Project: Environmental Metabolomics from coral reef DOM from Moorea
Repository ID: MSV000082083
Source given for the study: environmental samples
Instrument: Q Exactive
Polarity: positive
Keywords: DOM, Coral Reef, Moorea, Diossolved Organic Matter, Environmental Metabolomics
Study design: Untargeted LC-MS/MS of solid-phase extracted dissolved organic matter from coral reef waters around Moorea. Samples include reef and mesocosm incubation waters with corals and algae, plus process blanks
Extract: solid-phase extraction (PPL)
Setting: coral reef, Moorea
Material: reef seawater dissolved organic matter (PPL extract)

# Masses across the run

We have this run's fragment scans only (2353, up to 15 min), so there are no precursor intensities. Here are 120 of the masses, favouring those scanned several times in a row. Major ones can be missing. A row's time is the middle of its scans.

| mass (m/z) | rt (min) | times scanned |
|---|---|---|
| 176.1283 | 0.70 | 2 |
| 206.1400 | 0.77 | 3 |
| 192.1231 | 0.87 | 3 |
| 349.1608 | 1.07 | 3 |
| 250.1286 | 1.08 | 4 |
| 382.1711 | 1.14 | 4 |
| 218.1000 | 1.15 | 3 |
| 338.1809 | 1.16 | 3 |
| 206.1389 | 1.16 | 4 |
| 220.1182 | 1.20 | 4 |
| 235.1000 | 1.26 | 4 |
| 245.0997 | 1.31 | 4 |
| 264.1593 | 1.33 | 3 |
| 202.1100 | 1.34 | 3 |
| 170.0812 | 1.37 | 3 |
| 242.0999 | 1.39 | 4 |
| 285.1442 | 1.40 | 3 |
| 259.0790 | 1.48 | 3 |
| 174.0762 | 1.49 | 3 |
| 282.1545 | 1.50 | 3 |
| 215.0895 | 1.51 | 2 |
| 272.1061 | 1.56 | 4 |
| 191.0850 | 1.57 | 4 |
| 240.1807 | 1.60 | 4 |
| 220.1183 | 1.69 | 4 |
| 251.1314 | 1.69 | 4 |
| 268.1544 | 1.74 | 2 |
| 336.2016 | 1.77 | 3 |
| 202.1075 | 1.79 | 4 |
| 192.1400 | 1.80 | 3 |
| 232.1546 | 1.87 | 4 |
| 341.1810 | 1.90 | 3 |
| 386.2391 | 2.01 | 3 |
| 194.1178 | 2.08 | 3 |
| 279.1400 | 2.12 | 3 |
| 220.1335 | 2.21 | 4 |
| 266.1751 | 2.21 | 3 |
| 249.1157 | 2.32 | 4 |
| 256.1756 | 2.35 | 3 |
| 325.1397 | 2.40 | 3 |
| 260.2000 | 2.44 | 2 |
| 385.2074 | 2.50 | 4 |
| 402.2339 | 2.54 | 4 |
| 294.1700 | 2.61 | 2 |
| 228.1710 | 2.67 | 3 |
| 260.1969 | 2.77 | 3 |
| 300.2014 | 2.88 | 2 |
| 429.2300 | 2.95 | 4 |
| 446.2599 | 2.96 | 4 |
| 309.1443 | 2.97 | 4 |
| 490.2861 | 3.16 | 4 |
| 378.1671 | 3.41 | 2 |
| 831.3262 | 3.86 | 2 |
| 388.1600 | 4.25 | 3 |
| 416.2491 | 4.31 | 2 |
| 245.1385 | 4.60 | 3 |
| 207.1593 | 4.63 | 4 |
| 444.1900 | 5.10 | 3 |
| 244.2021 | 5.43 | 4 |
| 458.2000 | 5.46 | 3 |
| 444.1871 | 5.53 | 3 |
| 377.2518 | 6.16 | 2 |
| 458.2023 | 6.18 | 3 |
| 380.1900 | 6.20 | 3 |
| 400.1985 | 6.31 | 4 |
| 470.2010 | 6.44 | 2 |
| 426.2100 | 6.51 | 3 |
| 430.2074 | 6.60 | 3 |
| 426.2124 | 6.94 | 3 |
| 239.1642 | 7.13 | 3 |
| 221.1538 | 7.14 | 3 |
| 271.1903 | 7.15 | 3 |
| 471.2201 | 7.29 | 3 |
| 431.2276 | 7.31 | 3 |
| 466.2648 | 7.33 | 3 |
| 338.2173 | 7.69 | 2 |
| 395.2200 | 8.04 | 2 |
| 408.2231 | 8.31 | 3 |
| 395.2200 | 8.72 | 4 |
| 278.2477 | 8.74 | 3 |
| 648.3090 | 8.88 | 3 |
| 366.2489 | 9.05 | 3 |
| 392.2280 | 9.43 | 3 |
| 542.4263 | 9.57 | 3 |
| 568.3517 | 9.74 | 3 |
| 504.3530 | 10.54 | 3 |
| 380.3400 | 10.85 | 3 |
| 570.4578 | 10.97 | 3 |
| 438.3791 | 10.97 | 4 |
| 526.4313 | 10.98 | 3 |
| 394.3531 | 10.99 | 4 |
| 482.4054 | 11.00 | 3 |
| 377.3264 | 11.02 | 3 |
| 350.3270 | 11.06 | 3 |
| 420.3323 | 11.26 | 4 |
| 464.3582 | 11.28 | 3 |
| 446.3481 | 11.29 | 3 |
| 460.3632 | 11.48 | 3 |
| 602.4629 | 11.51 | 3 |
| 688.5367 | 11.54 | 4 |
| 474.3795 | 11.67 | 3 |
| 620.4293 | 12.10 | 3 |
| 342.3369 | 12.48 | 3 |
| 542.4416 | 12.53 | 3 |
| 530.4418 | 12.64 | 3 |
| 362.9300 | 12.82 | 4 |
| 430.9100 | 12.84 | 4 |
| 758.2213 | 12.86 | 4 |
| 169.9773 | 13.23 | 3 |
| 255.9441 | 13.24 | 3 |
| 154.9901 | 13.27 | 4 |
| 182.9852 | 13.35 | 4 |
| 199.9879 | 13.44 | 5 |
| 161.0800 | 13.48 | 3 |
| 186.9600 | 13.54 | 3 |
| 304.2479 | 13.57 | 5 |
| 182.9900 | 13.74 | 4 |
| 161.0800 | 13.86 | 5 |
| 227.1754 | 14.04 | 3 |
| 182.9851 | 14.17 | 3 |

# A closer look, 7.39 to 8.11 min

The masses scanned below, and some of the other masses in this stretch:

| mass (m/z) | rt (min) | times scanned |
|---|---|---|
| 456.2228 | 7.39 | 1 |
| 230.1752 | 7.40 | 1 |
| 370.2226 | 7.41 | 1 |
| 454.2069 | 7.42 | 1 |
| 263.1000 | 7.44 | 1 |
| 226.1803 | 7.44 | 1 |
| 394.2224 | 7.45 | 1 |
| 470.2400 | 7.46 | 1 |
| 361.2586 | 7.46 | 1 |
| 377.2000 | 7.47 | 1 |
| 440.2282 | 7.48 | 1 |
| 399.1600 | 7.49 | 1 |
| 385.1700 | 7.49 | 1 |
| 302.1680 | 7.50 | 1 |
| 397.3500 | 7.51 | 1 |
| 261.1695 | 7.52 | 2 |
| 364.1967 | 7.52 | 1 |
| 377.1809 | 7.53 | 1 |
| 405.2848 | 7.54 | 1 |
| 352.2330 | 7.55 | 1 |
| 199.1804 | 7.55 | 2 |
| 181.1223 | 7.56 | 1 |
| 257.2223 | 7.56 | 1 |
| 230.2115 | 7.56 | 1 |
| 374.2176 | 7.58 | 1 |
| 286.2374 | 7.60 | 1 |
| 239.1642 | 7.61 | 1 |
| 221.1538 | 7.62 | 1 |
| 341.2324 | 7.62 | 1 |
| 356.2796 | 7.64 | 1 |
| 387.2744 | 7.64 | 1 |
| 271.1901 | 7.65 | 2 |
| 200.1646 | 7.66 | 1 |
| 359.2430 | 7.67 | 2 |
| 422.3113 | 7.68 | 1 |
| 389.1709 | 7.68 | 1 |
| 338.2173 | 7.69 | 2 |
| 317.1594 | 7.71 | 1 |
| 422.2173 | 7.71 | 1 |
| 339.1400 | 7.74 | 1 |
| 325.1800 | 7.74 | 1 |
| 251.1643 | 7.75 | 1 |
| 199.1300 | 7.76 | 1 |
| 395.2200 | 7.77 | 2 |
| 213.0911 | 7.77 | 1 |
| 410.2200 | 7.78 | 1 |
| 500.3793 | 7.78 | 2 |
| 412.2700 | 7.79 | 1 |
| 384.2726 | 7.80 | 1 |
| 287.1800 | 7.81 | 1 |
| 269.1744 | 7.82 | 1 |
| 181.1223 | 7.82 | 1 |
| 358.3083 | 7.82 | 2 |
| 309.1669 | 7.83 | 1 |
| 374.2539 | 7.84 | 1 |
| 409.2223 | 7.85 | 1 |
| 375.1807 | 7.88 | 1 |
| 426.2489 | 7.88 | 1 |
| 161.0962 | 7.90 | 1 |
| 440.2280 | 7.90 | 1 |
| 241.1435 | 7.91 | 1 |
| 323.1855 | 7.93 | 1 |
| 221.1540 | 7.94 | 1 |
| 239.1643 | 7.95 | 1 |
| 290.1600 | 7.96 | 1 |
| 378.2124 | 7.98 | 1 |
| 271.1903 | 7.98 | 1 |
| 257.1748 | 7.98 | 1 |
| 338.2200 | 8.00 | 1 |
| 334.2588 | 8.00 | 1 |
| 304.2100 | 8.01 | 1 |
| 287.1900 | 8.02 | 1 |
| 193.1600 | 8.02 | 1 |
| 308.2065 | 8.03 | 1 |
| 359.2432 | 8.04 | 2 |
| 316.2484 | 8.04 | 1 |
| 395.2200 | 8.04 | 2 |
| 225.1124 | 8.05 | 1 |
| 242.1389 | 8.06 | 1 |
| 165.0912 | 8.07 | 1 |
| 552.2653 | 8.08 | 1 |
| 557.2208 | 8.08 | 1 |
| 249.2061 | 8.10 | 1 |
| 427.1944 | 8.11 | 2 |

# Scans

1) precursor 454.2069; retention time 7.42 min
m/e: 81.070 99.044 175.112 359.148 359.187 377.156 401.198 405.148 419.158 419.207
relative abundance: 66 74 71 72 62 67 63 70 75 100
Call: Ion formula C22H32NO9+; adduct and structure open. This scan alone may not settle the call.
Peaks: m/z 81.070 C6H9+; m/z 99.044 C5H7O2+; m/z 175.112 C12H15O+; m/z 359.148 C20H23O6+

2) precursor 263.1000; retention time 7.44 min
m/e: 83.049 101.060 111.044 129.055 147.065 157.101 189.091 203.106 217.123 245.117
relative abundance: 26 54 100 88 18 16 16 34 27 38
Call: By mass alone: 147.065 C6H11O4+, 129.055 C6H9O3+, 111.044 C6H7O2+, 101.060 C5H9O2+, 83.049 C5H7O+. No confident formula. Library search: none.

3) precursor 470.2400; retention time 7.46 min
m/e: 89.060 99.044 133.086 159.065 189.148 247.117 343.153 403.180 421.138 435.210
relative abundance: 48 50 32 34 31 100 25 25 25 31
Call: Ion C23H36NO9+, likely [M+NH4]+ of C23H32O9; structure open. This scan alone may not settle the call.
Peaks: m/z 89.060 C4H9O2+; m/z 99.044 C5H7O2+; m/z 133.086 C6H13O3+; m/z 159.065 C7H11O4+; m/z 189.148 C10H21O3+; m/z 247.117 C11H19O6+; m/z 343.153 C20H23O5+

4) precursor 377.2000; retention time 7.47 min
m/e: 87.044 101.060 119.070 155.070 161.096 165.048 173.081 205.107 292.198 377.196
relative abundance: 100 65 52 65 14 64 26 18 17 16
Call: By mass alone: 173.081 C8H13O4+, 155.070 C8H11O3+, 119.070 C5H11O3+, 101.060 C5H9O2+, 87.044 C4H7O2+. No confident formula. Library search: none.

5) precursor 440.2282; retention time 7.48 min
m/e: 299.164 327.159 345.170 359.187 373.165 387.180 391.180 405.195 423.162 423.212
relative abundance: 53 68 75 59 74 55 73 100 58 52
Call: Ion C22H34NO8+, likely [M+NH4]+ of C22H30O8; structure open.
Peaks: m/z 299.164 C19H23O3+; m/z 327.159 C20H23O4+; m/z 345.170 C20H25O5+; m/z 373.165 C21H25O6+; m/z 387.180 C22H27O6+ loss of 2 H2O + NH3

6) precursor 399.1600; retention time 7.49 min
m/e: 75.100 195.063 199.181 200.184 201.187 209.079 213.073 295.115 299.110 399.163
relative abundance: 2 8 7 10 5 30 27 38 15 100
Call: Tentative composition C17H28NaO9+.
Peaks: m/z 195.063 C8H12NaO4+; m/z 209.079 C9H14NaO4+; m/z 213.073 C8H14NaO5+; m/z 295.115 C13H20NaO6+; m/z 299.110 C12H20NaO7+; m/z 399.163 precursor

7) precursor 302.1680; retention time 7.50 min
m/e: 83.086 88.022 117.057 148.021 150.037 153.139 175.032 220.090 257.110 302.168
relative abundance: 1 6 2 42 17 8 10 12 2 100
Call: Formula candidates: C17H24N3S+ 0.28. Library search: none.

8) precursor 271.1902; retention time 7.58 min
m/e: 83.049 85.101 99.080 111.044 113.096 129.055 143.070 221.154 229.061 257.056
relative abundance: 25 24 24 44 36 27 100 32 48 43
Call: Ion C15H27O4+, likely [M+H]+ of C15H26O4; structure open.
Peaks: m/z 83.049 C5H7O+; m/z 85.101 C6H13+; m/z 99.080 C6H11O+; m/z 111.044 C6H7O2+; m/z 113.096 C7H13O+; m/z 129.055 C6H9O3+; m/z 143.070 C7H11O3+; m/z 221.154 C14H21O2+

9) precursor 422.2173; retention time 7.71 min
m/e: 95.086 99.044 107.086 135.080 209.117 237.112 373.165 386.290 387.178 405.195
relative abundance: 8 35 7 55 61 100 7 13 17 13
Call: Ion C22H32NO7+, likely [M+NH4]+ of C22H28O7; structure open.
Peaks: m/z 95.086 C7H11+; m/z 99.044 C5H7O2+; m/z 107.086 C8H11+; m/z 135.080 C9H11O+; m/z 209.117 C12H17O3+; m/z 237.112 C13H17O4+; m/z 373.165 C21H25O6+

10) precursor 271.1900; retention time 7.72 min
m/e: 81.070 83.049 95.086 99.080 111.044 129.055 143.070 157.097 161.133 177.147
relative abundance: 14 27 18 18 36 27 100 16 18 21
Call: Ion C15H27O4+, likely [M+H]+ of C15H26O4; structure open.
Peaks: m/z 81.070 C6H9+; m/z 83.049 C5H7O+; m/z 95.086 C7H11+; m/z 99.080 C6H11O+; m/z 111.044 C6H7O2+; m/z 129.055 C6H9O3+; m/z 143.070 C7H11O3+; m/z 161.133 C12H17+

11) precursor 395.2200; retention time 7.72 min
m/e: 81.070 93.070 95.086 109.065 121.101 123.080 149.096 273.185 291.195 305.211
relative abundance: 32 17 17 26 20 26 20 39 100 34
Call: By mass alone: 149.096 C10H13O+, 123.080 C8H11O+, 121.101 C9H13+, 109.065 C7H9O+, 95.086 C7H11+, 93.070 C7H9+, 81.070 C6H9+. No confident formula. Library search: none.

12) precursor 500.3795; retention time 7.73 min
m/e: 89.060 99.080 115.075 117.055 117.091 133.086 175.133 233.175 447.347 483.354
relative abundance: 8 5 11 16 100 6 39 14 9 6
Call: [M+NH4]+ of C24H50O9; probably PPG (8), CC(O)COC(C)COC(C)COC(C)COC(C)COC(C)COC(C)COC(C)CO or a near isomer.
Peaks: m/z 89.060 C4H9O2+; m/z 99.080 C6H11O+; m/z 115.075 C6H11O2+; m/z 117.055 C5H9O3+; m/z 117.091 C6H13O2+; m/z 133.086 C6H13O3+; m/z 175.133 C9H19O3+; m/z 233.175 C12H25O4+; m/z 483.354 C24H51O9+ loss of NH3
Candidates for C24H50O9 [M+NH4]+, with the chance of each: PPG (8), CC(O)COC(C)COC(C)COC(C)COC(C)COC(C)COC(C)COC(C)CO (18%); other (82%)

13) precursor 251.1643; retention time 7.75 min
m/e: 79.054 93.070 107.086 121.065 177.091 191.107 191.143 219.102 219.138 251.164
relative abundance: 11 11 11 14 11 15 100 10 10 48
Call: Ion formula C15H23O3+; adduct and structure open.
Peaks: m/z 79.054 C6H7+; m/z 93.070 C7H9+; m/z 107.086 C8H11+; m/z 121.065 C8H9O+; m/z 177.091 C11H13O2+ loss of C4H10O; m/z 191.107 C12H15O2+ loss of C3H8O; m/z 191.143 C13H19O+ loss of C2H4O2; m/z 219.138 C14H19O2+ loss of CH4O; m/z 251.164 precursor

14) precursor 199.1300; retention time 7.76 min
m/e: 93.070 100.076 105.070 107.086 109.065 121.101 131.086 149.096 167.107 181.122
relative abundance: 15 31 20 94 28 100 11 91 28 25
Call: Ion formula C11H19O3+; adduct and structure open.
Peaks: m/z 93.070 C7H9+; m/z 105.070 C8H9+; m/z 107.086 C8H11+ loss of C3H8O3; m/z 109.065 C7H9O+ loss of C4H10O2; m/z 121.101 C9H13+ loss of C2H6O3; m/z 131.086 C10H11+; m/z 149.096 C10H13O+; m/z 167.107 C10H15O2+ loss of CH4O; m/z 181.122 C11H17O2+ loss of H2O

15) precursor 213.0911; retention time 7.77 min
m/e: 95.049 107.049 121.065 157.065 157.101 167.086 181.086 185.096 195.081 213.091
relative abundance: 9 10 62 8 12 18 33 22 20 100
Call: Ion formula C14H13O2+; adduct and structure open.
Peaks: m/z 95.049 C6H7O+; m/z 107.049 C7H7O+; m/z 121.065 C8H9O+ loss of C6H4O; m/z 157.065 C11H9O+ loss of C3H4O; m/z 157.101 C12H13+ loss of C2O2; m/z 167.086 C13H11+ loss of CH2O2; m/z 185.096 C13H13O+ loss of CO; m/z 195.081 C14H11O+ loss of H2O; m/z 213.091 precursor

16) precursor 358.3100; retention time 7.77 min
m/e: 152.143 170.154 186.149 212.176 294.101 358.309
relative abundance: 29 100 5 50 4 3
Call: Tentative composition C24H40NO+.
Peaks: m/z 152.143 C10H18N+; m/z 170.154 C10H20NO+; m/z 358.309 precursor

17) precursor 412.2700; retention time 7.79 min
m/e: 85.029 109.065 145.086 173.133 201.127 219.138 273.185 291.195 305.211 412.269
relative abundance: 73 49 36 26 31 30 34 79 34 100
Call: Tentative composition C22H38NO6+.
Peaks: m/z 85.029 C4H5O2+; m/z 109.065 C7H9O+; m/z 145.086 C7H13O3+; m/z 173.133 C13H17+; m/z 201.127 C14H17O+; m/z 219.138 C14H19O2+; m/z 291.195 C18H27O3+; m/z 305.211 C19H29O3+; m/z 412.269 precursor

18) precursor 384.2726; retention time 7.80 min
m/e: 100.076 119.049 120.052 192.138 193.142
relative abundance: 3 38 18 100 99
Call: Tentative composition C24H35N2O2+. What was isolated is the M+1 isotope of that ion.

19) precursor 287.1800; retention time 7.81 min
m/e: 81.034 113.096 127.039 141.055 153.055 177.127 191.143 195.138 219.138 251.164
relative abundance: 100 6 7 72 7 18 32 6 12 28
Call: By mass alone: 113.096 C7H13O+, 81.034 C5H5O+. No confident formula. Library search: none.

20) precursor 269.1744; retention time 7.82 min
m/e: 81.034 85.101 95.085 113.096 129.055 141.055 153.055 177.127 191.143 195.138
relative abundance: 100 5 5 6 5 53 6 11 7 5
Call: Ion formula C15H25O4+; adduct and structure open.
Peaks: m/z 81.034 C5H5O+; m/z 85.101 C6H13+; m/z 95.085 C7H11+; m/z 113.096 C7H13O+; m/z 129.055 C6H9O3+; m/z 141.055 C7H9O3+; m/z 153.055 C8H9O3+; m/z 177.127 C12H17O+ loss of C3H8O3; m/z 191.143 C13H19O+ loss of C2H6O3; m/z 195.138 C12H19O2+ loss of C3H6O2

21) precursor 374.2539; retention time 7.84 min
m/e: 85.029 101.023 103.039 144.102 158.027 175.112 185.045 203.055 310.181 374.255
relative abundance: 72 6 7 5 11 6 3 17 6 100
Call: Lipid: CAR 12:1;O2 (C19H35NO6, [M+H]+).
Peaks: m/z 85.029 C4H5O2+; m/z 101.023 C4H5O3+; m/z 103.039 C4H7O3+; m/z 144.102 C7H14NO2+; m/z 175.112 C12H15O+; m/z 185.045 C8H9O5+; m/z 203.055 C8H11O6+; m/z 374.255 precursor

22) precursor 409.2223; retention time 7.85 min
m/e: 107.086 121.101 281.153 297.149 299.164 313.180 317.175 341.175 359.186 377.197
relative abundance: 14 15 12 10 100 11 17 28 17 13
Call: Ion C22H33O7+, likely [M+H]+ of C22H32O7; structure open.
Peaks: m/z 107.086 C8H11+; m/z 121.101 C9H13+; m/z 281.153 C19H21O2+; m/z 297.149 C19H21O3+; m/z 299.164 C19H23O3+; m/z 313.180 C20H25O3+; m/z 317.175 C19H25O4+ loss of C3H8O3; m/z 341.175 C21H25O4+; m/z 359.186 C21H27O5+

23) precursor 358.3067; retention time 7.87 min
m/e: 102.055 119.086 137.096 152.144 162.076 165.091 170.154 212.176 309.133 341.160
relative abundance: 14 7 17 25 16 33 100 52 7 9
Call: By mass alone: 170.154 C10H20NO+, 152.144 C10H18N+, 137.096 C9H13O+, 119.086 C9H11+, 102.055 C4H8NO2+. Formula candidates: C19H40N3O3+ 0.48. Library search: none.

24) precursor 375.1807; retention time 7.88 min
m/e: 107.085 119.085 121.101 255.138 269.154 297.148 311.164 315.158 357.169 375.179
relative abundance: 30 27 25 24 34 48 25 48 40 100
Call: Ion C21H27O6+, likely [M+H]+ of C21H26O6; structure open.
Peaks: m/z 107.085 C8H11+; m/z 119.085 C9H11+; m/z 121.101 C9H13+; m/z 255.138 C17H19O2+; m/z 269.154 C18H21O2+; m/z 297.148 C19H21O3+ loss of C2H6O3; m/z 311.164 C20H23O3+ loss of CH2O2 + H2O; m/z 357.169 C21H25O5+ loss of H2O; m/z 375.179 precursor

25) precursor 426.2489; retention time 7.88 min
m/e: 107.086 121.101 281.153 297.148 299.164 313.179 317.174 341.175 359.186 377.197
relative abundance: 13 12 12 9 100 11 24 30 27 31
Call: Comes out with scan 22, and together they fit one molecule, C22H32O7, as [M+H]+ there and [M+NH4]+ here. The ion is then C22H36NO7+.
Peaks: m/z 107.086 C8H11+; m/z 121.101 C9H13+; m/z 281.153 C19H21O2+; m/z 297.148 C19H21O3+; m/z 299.164 C19H23O3+; m/z 317.174 C19H25O4+; m/z 341.175 C21H25O4+; m/z 359.186 C21H27O5+; m/z 377.197 C21H29O6+

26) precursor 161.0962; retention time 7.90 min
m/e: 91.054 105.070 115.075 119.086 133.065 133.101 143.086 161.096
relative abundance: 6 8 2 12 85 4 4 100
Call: Ion formula C11H13O+; adduct and structure open.
Peaks: m/z 91.054 C7H7+ loss of C4H6O; m/z 105.070 C8H9+ loss of C3H4O; m/z 119.086 C9H11+ loss of C2H2O; m/z 133.065 C9H9O+ loss of C2H4; m/z 133.101 C10H13+ loss of CO; m/z 143.086 C11H11+ loss of H2O; m/z 161.096 precursor

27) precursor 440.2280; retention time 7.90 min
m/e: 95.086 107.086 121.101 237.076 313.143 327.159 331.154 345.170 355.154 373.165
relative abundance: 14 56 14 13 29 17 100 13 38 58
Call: Ion C22H34NO8+, likely [M+NH4]+ of C22H30O8; structure open.
Peaks: m/z 95.086 C7H11+; m/z 107.086 C8H11+; m/z 121.101 C9H13+; m/z 237.076 C12H13O5+; m/z 313.143 C19H21O4+; m/z 327.159 C20H23O4+; m/z 331.154 C19H23O5+; m/z 345.170 C20H25O5+; m/z 355.154 C21H23O5+; m/z 373.165 C21H25O6+

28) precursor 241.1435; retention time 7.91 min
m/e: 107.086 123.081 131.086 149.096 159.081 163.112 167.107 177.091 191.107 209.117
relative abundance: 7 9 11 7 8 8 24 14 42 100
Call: Ion C13H21O4+, likely [M+H]+ of C13H20O4; structure open.
Peaks: m/z 107.086 C8H11+; m/z 123.081 C8H11O+; m/z 131.086 C10H11+; m/z 149.096 C10H13O+ loss of C3H8O3; m/z 159.081 C11H11O+; m/z 163.112 C11H15O+ loss of C2H6O3; m/z 167.107 C10H15O2+ loss of C3H6O2; m/z 177.091 C11H13O2+; m/z 191.107 C12H15O2+; m/z 209.117 C12H17O3+ loss of CH4O

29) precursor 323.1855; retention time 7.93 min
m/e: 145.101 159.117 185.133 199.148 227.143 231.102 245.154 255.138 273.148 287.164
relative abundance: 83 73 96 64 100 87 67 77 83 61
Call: Ion C18H27O5+, likely [M+H]+ of C18H26O5; structure open.
Peaks: m/z 145.101 C11H13+; m/z 159.117 C12H15+; m/z 185.133 C14H17+; m/z 199.148 C15H19+; m/z 227.143 C16H19O+; m/z 245.154 C16H21O2+ loss of C2H6O3; m/z 255.138 C17H19O2+; m/z 273.148 C17H21O3+; m/z 287.164 C18H23O3+ loss of 2 H2O

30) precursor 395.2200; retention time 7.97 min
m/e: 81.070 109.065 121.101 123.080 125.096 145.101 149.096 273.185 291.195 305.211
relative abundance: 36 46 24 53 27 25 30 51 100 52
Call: Tentative composition C19H36ClO6+. This ion alone may not settle the call.
Peaks: m/z 81.070 C6H9+; m/z 109.065 C7H9O+; m/z 121.101 C9H13+; m/z 123.080 C8H11O+; m/z 125.096 C8H13O+; m/z 145.101 C11H13+; m/z 149.096 C10H13O+; m/z 273.185 C18H25O2+; m/z 291.195 C18H27O3+; m/z 305.211 C19H29O3+

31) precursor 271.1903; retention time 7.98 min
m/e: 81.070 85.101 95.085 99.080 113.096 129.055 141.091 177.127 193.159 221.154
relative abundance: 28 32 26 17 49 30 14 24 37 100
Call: Ion C15H27O4+, likely [M+H]+ of C15H26O4; structure open.
Peaks: m/z 81.070 C6H9+; m/z 85.101 C6H13+; m/z 95.085 C7H11+; m/z 99.080 C6H11O+; m/z 113.096 C7H13O+; m/z 129.055 C6H9O3+; m/z 141.091 C8H13O2+; m/z 177.127 C12H17O+; m/z 193.159 C13H21O+ loss of C2H6O3; m/z 221.154 C14H21O2+

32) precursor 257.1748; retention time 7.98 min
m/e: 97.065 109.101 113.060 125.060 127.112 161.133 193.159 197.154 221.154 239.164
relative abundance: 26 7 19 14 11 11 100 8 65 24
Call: Ion formula C14H25O4+; adduct and structure open.
Peaks: m/z 97.065 C6H9O+; m/z 109.101 C8H13+; m/z 113.060 C6H9O2+; m/z 125.060 C7H9O2+; m/z 127.112 C8H15O+; m/z 161.133 C12H17+; m/z 193.159 C13H21O+ loss of CH2O2 + H2O; m/z 197.154 C12H21O2+ loss of C2H4O2; m/z 221.154 C14H21O2+ loss of 2 H2O; m/z 239.164 C14H23O3+ loss of H2O

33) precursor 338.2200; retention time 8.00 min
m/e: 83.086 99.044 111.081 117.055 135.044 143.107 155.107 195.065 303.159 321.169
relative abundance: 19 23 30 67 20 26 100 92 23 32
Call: By mass alone: 143.107 C8H15O2+, 117.055 C5H9O3+, 111.081 C7H11O+, 99.044 C5H7O2+, 83.086 C6H11+. No confident formula. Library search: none.

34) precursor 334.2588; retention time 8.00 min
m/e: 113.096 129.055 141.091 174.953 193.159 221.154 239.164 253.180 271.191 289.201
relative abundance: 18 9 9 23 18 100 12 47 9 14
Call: Ion C17H36NO5+, likely [M+NH4]+ of C17H32O5; structure open.
Peaks: m/z 113.096 C7H13O+; m/z 129.055 C6H9O3+; m/z 141.091 C8H13O2+; m/z 221.154 C14H21O2+; m/z 239.164 C14H23O3+; m/z 253.180 C15H25O3+; m/z 271.191 C15H27O4+; m/z 289.201 C15H29O5+ loss of C2H7N

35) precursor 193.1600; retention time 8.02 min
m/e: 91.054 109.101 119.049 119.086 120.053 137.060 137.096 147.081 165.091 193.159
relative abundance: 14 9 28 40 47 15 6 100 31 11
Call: Tentative composition C13H21O+. Some main peaks are unassigned, so the spectrum may be mixed.

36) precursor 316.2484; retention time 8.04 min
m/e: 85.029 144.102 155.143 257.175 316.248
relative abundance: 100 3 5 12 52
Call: acylcarnitine; CAR 10:0; C17H33NO4; [M+H]+. The spectrum gives chain length, not branching or attachment site.
Peaks: m/z 85.029 C4H5O2+; m/z 155.143 C10H19O+; m/z 257.175 C14H25O4+ loss of C3H9N; m/z 316.248 precursor

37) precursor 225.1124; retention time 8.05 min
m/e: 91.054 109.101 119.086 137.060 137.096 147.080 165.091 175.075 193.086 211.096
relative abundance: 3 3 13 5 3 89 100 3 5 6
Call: Ion formula C12H17O4+; adduct and structure open.
Peaks: m/z 119.086 C9H11+; m/z 137.060 C8H9O2+ loss of C4H8O2; m/z 147.080 C10H11O+ loss of C2H6O3; m/z 165.091 C10H13O2+ loss of C2H4O2; m/z 193.086 C11H13O3+ loss of CH4O; m/z 211.096 C11H15O4+ loss of CH2

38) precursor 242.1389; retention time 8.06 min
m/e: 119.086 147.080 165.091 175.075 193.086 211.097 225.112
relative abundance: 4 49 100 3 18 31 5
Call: Ion formula C12H20NO4+; adduct and structure open.
Peaks: m/z 119.086 C9H11+; m/z 147.080 C10H11O+; m/z 165.091 C10H13O2+ loss of C2H7NO2; m/z 193.086 C11H13O3+; m/z 211.097 C11H15O4+ loss of CH5N; m/z 225.112 C12H17O4+ loss of NH3

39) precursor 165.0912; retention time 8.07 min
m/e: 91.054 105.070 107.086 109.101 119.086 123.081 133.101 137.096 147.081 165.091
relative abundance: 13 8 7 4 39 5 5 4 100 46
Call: Ion formula C10H13O2+; adduct and structure open.
Peaks: m/z 91.054 C7H7+ loss of C3H6O2; m/z 105.070 C8H9+ loss of C2H4O2; m/z 107.086 C8H11+ loss of C2H2O2; m/z 109.101 C8H13+ loss of C2O2; m/z 119.086 C9H11+ loss of CH2O2; m/z 123.081 C8H11O+ loss of C2H2O; m/z 137.096 C9H13O+ loss of CO; m/z 147.081 C10H11O+ loss of H2O; m/z 165.091 precursor

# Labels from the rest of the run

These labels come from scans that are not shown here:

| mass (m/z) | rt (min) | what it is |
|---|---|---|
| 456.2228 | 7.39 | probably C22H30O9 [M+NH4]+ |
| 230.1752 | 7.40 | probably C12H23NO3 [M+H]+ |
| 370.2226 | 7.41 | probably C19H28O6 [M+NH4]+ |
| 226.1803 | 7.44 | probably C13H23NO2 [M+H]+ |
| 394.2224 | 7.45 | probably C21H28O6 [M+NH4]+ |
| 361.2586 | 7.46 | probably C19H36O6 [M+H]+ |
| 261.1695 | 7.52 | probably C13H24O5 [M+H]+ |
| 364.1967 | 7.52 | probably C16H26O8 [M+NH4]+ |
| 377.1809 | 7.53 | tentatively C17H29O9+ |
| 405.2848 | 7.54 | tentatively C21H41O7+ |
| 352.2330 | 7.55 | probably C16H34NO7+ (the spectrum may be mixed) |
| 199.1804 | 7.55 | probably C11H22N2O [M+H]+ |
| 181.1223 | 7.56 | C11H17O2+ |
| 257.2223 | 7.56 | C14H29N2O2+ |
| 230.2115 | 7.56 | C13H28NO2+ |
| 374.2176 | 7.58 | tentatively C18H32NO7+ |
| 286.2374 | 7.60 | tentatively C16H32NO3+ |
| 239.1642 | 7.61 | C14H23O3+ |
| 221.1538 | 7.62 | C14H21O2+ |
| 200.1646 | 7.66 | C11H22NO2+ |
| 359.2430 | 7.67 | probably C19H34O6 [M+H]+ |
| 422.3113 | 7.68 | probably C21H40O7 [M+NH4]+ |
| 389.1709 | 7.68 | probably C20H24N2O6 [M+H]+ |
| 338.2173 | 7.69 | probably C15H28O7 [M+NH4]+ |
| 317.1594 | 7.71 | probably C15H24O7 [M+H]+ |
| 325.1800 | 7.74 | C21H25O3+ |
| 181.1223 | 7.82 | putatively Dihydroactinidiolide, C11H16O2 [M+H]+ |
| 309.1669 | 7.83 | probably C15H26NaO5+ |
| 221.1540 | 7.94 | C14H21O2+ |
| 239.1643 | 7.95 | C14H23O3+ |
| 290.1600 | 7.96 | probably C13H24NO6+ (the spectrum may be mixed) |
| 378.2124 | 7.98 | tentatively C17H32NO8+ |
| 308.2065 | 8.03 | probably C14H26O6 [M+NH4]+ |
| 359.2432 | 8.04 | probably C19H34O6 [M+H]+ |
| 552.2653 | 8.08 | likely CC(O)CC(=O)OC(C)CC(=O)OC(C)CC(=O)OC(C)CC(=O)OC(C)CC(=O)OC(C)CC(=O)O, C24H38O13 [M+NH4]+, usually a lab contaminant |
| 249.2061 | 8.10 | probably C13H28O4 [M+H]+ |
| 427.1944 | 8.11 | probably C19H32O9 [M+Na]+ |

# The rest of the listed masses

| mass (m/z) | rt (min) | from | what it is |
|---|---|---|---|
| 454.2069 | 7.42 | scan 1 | probably C22H32NO9+ |
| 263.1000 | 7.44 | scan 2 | not assigned |
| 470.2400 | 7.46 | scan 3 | probably C23H32O9 [M+NH4]+ |
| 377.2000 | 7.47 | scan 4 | not assigned |
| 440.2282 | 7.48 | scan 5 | probably C22H30O8 [M+NH4]+ |
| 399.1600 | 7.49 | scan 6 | tentatively C17H28NaO9+ |
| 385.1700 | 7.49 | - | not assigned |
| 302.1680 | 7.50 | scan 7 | not assigned |
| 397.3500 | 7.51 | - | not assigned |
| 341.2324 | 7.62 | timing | probably [M+H-H2O]+ of the molecule that gives 359.2430 (C19H34O6) |
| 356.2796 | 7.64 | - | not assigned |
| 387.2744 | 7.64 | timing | probably [M+H-H2O]+ of the molecule that gives 422.3113 (C21H40O7) |
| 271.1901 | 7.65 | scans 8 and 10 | probably C15H26O4 [M+H]+ |
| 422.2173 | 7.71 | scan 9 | probably C22H28O7 [M+NH4]+ |
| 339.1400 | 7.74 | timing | probably [M+Na]+ of the molecule that gives 317.1594 (C15H24O7) |
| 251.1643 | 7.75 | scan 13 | C15H23O3+ |
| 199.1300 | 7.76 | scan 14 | C11H19O3+ |
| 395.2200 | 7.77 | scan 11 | not assigned |
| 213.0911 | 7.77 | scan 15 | C14H13O2+ |
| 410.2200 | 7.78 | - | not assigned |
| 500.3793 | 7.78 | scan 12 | likely PPG (8) or an isomer, C24H50O9 [M+NH4]+, usually a lab contaminant |
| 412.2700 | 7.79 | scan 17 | tentatively C22H38NO6+ |
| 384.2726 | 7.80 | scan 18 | perhaps an isotope peak of C24H35N2O2+ |
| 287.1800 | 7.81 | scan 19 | not assigned |
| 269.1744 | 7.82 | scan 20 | C15H25O4+ |
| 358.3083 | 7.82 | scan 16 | tentatively C24H40NO+ |
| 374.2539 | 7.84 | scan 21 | CAR 12:1;O2, C19H35NO6 [M+H]+ |
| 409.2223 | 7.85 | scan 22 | probably C22H32O7 [M+H]+ |
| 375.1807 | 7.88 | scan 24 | probably C21H26O6 [M+H]+ |
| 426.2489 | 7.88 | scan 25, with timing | probably [M+NH4]+ of the molecule that gives 409.2223 (C22H32O7) |
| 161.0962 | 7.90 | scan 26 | C11H13O+ |
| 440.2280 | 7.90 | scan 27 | probably C22H30O8 [M+NH4]+ |
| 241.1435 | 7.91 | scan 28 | probably C13H20O4 [M+H]+ |
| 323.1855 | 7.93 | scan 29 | probably C18H26O5 [M+H]+ |
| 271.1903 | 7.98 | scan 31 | probably C15H26O4 [M+H]+ |
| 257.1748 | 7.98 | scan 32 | C14H25O4+ |
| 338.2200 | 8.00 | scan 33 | not assigned |
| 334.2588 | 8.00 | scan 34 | probably C17H32O5 [M+NH4]+ |
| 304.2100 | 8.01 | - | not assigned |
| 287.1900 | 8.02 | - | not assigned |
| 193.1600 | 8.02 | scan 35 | tentatively C13H21O+ (the spectrum may be mixed) |
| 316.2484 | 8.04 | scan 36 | CAR 10:0, C17H33NO4 [M+H]+ |
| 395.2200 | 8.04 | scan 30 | tentatively C19H36ClO6+ |
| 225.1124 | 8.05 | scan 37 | C12H17O4+ |
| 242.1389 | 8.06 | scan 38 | C12H20NO4+ |
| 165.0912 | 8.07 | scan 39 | C10H13O2+ |
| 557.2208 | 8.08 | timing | probably [M+Na]+ of the molecule that gives 552.2653 (C24H38O13), usually a lab contaminant |

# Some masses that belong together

- At 7.67 min, 2 masses probably come from one molecule, C19H34O6: 359.2430 [M+H]+ and 341.2324 [M+H-H2O]+.
- At 7.68 min, 2 masses probably come from one molecule, C21H40O7: 422.3113 [M+NH4]+ and 387.2744 [M+H-H2O]+.
- At 7.71 min, 2 masses probably come from one molecule, C15H24O7: 317.1594 [M+H]+ and 339.1400 [M+Na]+.
- At 7.85 min, 2 masses probably come from one molecule, C22H32O7: 409.2223 [M+H]+ and 426.2489 [M+NH4]+.
- At 8.08 min, 2 masses probably come from one molecule, likely CC(O)CC(=O)OC(C)CC(=O)OC(C)CC(=O)OC(C)CC(=O)OC(C)CC(=O)OC(C)CC(=O)O (C24H38O13), usually a lab contaminant: 552.2653 [M+NH4]+ and 557.2208 [M+Na]+.